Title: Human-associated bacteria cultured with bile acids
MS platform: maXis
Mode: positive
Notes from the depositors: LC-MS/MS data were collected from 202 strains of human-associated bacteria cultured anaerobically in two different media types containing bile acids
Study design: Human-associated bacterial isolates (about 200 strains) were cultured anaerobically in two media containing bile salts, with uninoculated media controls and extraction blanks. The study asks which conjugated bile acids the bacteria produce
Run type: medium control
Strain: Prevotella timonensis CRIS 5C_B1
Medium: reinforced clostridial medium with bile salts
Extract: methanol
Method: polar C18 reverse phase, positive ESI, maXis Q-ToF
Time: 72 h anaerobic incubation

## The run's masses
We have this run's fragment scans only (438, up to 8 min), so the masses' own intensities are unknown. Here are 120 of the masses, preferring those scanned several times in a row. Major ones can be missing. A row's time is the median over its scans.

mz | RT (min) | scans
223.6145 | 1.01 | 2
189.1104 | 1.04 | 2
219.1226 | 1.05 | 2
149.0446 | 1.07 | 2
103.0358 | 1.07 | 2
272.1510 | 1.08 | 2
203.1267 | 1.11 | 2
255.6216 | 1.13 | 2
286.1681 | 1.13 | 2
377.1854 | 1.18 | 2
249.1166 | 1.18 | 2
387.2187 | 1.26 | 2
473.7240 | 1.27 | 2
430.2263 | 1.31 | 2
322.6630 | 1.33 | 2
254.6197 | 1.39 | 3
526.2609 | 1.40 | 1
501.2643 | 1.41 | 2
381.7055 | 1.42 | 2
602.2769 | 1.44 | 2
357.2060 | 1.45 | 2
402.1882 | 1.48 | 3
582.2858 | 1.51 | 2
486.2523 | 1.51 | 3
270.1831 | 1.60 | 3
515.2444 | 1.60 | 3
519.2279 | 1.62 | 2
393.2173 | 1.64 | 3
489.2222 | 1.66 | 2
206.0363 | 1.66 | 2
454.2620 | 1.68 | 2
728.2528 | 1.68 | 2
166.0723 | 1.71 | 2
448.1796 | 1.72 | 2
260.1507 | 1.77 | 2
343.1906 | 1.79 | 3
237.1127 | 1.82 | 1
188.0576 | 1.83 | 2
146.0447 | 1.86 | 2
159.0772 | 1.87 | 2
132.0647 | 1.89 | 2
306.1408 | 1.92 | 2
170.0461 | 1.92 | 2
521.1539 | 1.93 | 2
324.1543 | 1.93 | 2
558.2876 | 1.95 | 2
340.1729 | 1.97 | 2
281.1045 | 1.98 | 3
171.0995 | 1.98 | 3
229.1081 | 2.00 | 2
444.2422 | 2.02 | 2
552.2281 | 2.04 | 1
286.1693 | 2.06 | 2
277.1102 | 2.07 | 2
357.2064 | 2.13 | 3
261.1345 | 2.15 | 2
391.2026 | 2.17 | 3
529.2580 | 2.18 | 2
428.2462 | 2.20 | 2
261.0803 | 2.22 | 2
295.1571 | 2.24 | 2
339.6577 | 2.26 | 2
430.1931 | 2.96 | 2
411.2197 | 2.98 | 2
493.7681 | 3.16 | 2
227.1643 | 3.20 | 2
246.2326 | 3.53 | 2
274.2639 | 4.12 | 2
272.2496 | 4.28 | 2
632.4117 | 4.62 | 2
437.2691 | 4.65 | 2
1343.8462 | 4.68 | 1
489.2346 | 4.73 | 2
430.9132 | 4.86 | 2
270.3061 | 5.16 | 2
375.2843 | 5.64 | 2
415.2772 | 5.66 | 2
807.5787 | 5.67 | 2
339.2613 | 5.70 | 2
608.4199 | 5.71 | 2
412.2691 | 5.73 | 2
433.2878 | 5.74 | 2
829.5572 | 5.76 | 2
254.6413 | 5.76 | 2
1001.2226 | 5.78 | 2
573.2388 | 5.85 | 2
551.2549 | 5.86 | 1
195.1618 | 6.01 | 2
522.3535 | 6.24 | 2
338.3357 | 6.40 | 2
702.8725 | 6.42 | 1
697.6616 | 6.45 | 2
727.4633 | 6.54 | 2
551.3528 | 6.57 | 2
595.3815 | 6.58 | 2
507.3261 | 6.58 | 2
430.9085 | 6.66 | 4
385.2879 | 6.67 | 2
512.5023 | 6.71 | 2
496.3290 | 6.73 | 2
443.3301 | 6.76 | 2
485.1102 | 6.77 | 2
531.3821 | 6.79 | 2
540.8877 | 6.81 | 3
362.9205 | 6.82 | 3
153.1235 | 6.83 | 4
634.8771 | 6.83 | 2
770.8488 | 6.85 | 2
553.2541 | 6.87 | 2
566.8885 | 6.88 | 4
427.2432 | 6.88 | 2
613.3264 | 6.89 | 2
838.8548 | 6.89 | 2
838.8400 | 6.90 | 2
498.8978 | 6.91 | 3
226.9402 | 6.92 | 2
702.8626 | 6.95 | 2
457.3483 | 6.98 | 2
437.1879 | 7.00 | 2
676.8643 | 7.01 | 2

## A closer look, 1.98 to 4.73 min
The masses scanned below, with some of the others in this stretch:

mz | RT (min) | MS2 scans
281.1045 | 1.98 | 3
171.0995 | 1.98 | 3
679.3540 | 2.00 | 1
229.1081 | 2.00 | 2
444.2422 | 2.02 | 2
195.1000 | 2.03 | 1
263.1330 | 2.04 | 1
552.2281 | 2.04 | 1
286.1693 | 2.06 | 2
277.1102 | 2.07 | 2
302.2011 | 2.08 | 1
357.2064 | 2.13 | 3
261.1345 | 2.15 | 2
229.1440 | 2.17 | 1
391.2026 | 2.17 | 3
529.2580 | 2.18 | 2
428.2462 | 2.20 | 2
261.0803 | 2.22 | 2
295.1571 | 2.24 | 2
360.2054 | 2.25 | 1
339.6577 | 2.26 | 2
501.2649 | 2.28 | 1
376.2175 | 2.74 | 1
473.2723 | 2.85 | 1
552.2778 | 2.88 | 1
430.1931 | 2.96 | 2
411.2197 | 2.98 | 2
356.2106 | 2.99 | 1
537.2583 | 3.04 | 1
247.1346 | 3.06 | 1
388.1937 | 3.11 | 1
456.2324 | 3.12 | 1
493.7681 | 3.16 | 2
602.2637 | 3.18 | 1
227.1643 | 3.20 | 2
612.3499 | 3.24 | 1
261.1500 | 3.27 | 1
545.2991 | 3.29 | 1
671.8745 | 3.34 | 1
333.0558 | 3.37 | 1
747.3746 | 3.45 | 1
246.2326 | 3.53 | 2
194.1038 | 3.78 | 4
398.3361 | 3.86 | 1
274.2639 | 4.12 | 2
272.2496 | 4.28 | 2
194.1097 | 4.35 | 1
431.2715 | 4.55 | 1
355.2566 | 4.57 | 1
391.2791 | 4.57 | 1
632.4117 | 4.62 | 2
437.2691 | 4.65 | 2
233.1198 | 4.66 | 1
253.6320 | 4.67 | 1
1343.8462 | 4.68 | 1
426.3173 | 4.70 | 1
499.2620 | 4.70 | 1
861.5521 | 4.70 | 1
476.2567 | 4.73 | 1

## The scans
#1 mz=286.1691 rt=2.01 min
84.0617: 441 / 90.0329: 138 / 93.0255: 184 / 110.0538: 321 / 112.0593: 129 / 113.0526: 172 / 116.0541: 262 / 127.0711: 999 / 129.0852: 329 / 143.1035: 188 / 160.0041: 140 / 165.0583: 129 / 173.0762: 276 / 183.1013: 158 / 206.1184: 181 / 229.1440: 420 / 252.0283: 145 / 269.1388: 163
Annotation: Unknown.

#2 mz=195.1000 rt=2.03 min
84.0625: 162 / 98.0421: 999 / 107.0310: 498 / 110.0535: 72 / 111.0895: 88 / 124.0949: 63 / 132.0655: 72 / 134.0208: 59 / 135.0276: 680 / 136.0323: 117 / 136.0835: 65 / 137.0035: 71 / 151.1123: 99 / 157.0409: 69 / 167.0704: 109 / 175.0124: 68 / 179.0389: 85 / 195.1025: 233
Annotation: Unknown.

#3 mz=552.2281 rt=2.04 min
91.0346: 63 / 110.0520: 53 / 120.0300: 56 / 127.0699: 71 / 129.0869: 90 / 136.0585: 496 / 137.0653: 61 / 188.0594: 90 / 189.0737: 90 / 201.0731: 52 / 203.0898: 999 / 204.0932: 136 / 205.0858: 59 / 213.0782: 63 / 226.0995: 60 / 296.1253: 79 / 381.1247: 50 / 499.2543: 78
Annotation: Ion formula probably C24H34N5O10+. A better scan would help confirm this. Confidence 0.72.
Peak formulas, by exact mass:
381.1247 C12H21N4O10+
205.0858 C12H13O3+
Candidates for C24H33N5O10 [M+H]+, with the chance of each:
CC(NC(=O)C(N)CC(=O)O)C(=O)NC(Cc1ccc(O)cc1)C(=O)N1CCCC1C(=O)NC(CO)C(=O)O (0.34)
not listed (0.66)

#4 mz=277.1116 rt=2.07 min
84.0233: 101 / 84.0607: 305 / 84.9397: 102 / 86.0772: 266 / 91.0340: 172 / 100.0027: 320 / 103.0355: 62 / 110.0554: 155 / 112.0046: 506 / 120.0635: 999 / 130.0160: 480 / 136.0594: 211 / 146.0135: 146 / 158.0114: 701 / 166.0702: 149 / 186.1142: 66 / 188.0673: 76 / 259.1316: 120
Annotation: Not annotated.

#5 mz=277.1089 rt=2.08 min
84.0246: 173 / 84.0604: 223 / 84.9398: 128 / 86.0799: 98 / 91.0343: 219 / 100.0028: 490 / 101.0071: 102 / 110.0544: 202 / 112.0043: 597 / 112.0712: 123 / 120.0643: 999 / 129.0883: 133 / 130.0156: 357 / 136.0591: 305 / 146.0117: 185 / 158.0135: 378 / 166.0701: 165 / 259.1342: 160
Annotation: No confident match or formula.

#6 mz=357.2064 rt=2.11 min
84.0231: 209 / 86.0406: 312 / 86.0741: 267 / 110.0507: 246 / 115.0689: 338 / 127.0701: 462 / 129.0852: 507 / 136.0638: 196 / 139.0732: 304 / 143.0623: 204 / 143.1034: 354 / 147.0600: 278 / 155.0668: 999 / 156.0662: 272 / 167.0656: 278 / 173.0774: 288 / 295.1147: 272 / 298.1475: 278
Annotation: Low-mass fragments fit 156.0662 C7H10NO3+.

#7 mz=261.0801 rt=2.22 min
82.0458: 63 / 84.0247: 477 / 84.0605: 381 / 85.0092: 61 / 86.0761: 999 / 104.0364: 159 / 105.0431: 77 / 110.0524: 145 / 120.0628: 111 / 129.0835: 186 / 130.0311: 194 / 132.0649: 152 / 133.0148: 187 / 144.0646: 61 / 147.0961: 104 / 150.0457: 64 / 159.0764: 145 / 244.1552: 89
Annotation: Unassigned.

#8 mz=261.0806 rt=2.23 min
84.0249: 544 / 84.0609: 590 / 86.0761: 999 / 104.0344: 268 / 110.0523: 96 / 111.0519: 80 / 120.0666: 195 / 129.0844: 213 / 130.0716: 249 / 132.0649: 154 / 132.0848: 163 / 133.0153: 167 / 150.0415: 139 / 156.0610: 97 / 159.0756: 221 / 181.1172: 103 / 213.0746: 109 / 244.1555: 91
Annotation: Low-mass fragments fit 159.0756 C6H11N2O3+, 132.0649 C5H10NO3+, 104.0344 C3H6NO3+.

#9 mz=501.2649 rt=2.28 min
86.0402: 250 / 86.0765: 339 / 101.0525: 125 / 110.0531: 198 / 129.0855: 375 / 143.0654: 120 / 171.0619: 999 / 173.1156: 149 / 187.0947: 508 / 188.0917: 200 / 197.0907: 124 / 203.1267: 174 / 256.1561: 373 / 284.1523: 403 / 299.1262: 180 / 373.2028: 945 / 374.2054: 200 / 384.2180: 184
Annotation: Ion C21H37N6O8+, likely [M+H]+ of C21H36N6O8; structure open. A better scan would help confirm this. Confidence 0.80.
Peak formulas, by exact mass:
373.2028 C11H29N6O8+
256.1561 C14H18N5+
197.0907 C7H11N5O2+•
188.0917 C8H14NO4+

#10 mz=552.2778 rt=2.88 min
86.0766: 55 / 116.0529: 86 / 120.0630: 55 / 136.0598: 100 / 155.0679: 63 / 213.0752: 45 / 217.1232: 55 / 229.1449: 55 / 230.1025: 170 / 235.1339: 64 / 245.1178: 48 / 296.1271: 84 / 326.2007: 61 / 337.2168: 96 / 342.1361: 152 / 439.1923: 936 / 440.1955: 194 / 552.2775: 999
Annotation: Ion formula probably C27H39N5NaO6+. A better scan would help confirm this.

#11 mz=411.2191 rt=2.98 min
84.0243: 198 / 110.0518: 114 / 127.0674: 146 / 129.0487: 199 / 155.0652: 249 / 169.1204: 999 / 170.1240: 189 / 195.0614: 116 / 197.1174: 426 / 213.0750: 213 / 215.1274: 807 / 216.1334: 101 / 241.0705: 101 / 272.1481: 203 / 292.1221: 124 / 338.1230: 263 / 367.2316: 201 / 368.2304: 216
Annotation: Ion formula probably C23H28FN4O2+. A better scan would help confirm this.

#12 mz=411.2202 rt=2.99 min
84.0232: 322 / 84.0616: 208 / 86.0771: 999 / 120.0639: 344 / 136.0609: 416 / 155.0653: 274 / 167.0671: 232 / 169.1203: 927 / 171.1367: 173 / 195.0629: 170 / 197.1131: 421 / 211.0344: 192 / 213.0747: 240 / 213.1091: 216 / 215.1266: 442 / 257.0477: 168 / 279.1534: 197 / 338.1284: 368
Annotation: Ion formula probably C23H28FN4O2+. A better scan would help confirm this. Much of the strong signal is not assigned to this ion.

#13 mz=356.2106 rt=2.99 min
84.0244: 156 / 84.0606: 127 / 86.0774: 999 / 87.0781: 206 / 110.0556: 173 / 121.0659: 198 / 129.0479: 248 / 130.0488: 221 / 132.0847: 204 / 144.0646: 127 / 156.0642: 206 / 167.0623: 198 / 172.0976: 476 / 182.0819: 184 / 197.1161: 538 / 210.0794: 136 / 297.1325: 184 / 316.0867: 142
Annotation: Low-mass fragments fit 144.0646 C6H10NO3+.

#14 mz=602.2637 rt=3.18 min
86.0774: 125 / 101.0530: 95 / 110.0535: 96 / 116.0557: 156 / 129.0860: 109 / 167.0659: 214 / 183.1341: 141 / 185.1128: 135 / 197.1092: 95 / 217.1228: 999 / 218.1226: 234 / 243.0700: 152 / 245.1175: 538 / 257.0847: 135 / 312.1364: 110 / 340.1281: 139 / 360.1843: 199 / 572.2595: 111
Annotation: Ion C29H40N5O7S+, likely [M+H]+ of C29H39N5O7S; structure open. A better scan would help confirm this. Confidence 0.91.
Peak formulas, by exact mass:
245.1175 C15H17O3+
243.0700 C12H11N4S+
217.1228 C14H17O2+
167.0659 C4H11N2O5+
Candidates for C29H39N5O7S [M+H]+, with the chance of each:
CSCCC(NC(=O)C1CCC(=O)N1)C(=O)N1CCCC1C(=O)NC(Cc1ccccc1)C(=O)N1CCCC1C(=O)O (in silico) (0.20)
not listed (0.80)

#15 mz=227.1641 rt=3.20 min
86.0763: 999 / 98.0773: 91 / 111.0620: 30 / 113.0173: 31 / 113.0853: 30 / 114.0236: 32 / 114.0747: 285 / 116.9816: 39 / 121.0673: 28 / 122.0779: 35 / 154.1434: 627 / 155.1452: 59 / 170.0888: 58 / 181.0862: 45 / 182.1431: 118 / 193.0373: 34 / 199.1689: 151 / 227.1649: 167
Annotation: Neutral losses: CO to 199.1689, CH3NO to 182.1431.

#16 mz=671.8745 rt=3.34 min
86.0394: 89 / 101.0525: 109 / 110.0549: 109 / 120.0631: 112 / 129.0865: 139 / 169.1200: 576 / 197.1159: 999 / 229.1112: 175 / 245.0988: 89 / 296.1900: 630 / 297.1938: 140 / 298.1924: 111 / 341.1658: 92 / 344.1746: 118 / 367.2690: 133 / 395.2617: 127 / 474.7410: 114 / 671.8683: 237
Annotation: No annotation.

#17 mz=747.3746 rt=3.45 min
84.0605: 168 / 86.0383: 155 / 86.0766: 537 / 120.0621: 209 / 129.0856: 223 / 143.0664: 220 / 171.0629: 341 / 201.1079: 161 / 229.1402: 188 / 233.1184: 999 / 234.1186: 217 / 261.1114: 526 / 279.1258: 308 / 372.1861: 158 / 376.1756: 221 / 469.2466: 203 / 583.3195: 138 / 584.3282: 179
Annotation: Ion C39H51N6O9+, likely [M+H]+ of C39H50N6O9; structure open. A better scan would help confirm this. Confidence 0.80.
Peak formulas, by exact mass:
372.1861 C15H26N5O6+
279.1258 C18H17NO2+•
261.1114 C15H17O4+
234.1186 C7H16N5O4+
233.1184 C14H17O3+
229.1402 C8H17N6O2+

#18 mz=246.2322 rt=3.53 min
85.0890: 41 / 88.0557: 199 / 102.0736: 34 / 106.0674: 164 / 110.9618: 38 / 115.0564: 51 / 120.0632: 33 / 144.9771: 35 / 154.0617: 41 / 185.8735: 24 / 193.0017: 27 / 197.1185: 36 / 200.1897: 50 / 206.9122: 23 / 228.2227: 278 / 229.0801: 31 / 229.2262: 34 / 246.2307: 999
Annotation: Neutral losses: H2O to 228.2227, C2H6O to 200.1897.

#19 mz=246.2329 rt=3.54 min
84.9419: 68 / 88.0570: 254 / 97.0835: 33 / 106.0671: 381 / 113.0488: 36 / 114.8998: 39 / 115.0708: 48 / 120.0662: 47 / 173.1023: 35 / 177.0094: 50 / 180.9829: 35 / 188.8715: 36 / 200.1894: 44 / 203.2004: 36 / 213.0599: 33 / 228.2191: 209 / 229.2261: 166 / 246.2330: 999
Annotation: Not annotated.

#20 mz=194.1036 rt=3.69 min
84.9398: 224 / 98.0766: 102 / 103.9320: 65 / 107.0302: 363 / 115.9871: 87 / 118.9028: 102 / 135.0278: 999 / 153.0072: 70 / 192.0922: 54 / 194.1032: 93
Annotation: Ion formula probably C8H12N5O+. A better scan would help confirm this. Much of the strong signal is not assigned to this ion.

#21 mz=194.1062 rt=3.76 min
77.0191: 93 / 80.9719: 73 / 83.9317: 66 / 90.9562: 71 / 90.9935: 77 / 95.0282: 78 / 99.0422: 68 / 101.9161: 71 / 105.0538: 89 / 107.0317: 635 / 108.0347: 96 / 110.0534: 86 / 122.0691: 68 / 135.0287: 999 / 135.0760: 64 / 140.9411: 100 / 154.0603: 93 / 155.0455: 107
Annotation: No confident match or formula.

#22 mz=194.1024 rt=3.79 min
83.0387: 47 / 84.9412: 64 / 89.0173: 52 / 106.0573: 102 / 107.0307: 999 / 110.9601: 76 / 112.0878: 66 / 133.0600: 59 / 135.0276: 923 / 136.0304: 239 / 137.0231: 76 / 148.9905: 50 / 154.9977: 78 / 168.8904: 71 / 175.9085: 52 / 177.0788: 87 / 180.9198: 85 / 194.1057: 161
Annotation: Ion formula probably C8H12N5O+. A better scan would help confirm this. Much of the strong signal is not assigned to this ion.

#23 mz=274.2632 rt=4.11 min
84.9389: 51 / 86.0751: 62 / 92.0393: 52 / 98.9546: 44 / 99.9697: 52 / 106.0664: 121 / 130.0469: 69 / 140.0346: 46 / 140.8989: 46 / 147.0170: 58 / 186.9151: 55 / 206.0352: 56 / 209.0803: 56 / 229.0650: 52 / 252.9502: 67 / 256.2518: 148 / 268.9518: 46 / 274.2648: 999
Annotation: Neutral losses: H2O to 256.2518.

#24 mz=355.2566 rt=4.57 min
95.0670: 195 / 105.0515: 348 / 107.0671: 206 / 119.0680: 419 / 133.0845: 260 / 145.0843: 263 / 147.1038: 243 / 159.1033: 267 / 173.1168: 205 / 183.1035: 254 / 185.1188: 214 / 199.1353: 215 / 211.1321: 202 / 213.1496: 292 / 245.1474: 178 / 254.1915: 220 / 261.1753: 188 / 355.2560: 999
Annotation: Unknown.

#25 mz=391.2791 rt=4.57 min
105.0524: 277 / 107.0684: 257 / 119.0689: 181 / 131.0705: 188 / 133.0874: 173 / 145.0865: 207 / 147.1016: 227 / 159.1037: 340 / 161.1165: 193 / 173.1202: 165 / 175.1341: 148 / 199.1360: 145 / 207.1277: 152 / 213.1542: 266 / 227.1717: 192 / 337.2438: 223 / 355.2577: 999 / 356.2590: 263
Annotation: Neutral losses: 2 H2O to 355.2577. Low-mass fragments fit 145.0865 C7H13O3+, 131.0705 C6H11O3+.

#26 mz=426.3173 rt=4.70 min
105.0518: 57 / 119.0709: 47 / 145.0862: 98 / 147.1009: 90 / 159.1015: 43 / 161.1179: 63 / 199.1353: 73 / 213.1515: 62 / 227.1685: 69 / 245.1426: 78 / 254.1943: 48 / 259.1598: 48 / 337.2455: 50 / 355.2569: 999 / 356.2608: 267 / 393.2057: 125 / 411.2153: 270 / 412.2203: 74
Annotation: Low-mass fragments fit 161.1179 C8H17O3+, 145.0862 C7H13O3+.

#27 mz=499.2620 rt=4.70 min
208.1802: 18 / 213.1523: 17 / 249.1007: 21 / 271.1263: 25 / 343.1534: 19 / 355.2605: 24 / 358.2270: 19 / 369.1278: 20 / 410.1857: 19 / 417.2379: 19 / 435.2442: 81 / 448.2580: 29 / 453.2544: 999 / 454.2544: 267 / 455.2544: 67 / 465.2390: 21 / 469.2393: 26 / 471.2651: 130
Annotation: Neutral losses: CO to 471.2651, CH2O2 to 453.2544.

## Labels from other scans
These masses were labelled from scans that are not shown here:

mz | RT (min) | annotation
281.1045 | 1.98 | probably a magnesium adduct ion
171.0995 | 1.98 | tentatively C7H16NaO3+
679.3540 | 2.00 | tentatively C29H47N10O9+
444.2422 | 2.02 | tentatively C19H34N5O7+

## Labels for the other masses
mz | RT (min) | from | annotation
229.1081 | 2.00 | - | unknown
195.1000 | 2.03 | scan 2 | unknown
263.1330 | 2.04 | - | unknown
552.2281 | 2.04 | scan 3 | tentatively C24H34N5O10+
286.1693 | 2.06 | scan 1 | unknown
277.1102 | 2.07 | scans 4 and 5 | unknown
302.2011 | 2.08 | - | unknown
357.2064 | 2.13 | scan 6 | unknown
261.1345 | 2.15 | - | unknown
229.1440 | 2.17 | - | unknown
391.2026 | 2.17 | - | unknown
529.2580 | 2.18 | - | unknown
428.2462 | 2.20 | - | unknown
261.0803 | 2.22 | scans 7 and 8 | unknown
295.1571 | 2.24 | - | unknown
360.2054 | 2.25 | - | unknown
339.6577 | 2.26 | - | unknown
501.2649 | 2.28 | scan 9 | probably C21H36N6O8 [M+H]+
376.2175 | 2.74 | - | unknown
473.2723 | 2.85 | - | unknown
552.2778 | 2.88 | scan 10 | tentatively C27H39N5NaO6+
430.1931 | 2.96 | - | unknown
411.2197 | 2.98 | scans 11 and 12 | tentatively C23H28FN4O2+
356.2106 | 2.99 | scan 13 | unknown
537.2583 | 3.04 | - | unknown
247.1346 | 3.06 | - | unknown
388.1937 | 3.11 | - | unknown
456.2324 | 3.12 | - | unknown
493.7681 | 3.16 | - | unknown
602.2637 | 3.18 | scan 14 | probably C29H39N5O7S [M+H]+
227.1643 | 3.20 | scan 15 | unknown
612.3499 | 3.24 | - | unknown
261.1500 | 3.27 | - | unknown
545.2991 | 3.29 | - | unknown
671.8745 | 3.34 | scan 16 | unknown
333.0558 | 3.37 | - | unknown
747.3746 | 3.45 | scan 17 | probably C39H50N6O9 [M+H]+
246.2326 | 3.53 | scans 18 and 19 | unknown
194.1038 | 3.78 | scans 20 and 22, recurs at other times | tentatively C8H12N5O+ (the spectrum may be mixed) (perhaps background, or a peak's tail)
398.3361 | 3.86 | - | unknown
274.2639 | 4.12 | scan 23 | unknown
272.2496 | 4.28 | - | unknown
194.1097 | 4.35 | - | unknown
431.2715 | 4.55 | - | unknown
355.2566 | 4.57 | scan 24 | unknown
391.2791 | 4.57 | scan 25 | unknown
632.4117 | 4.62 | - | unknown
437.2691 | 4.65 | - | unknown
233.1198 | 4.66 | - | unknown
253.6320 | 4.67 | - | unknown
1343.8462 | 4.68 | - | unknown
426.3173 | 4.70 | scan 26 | unknown
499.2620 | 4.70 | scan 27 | unknown
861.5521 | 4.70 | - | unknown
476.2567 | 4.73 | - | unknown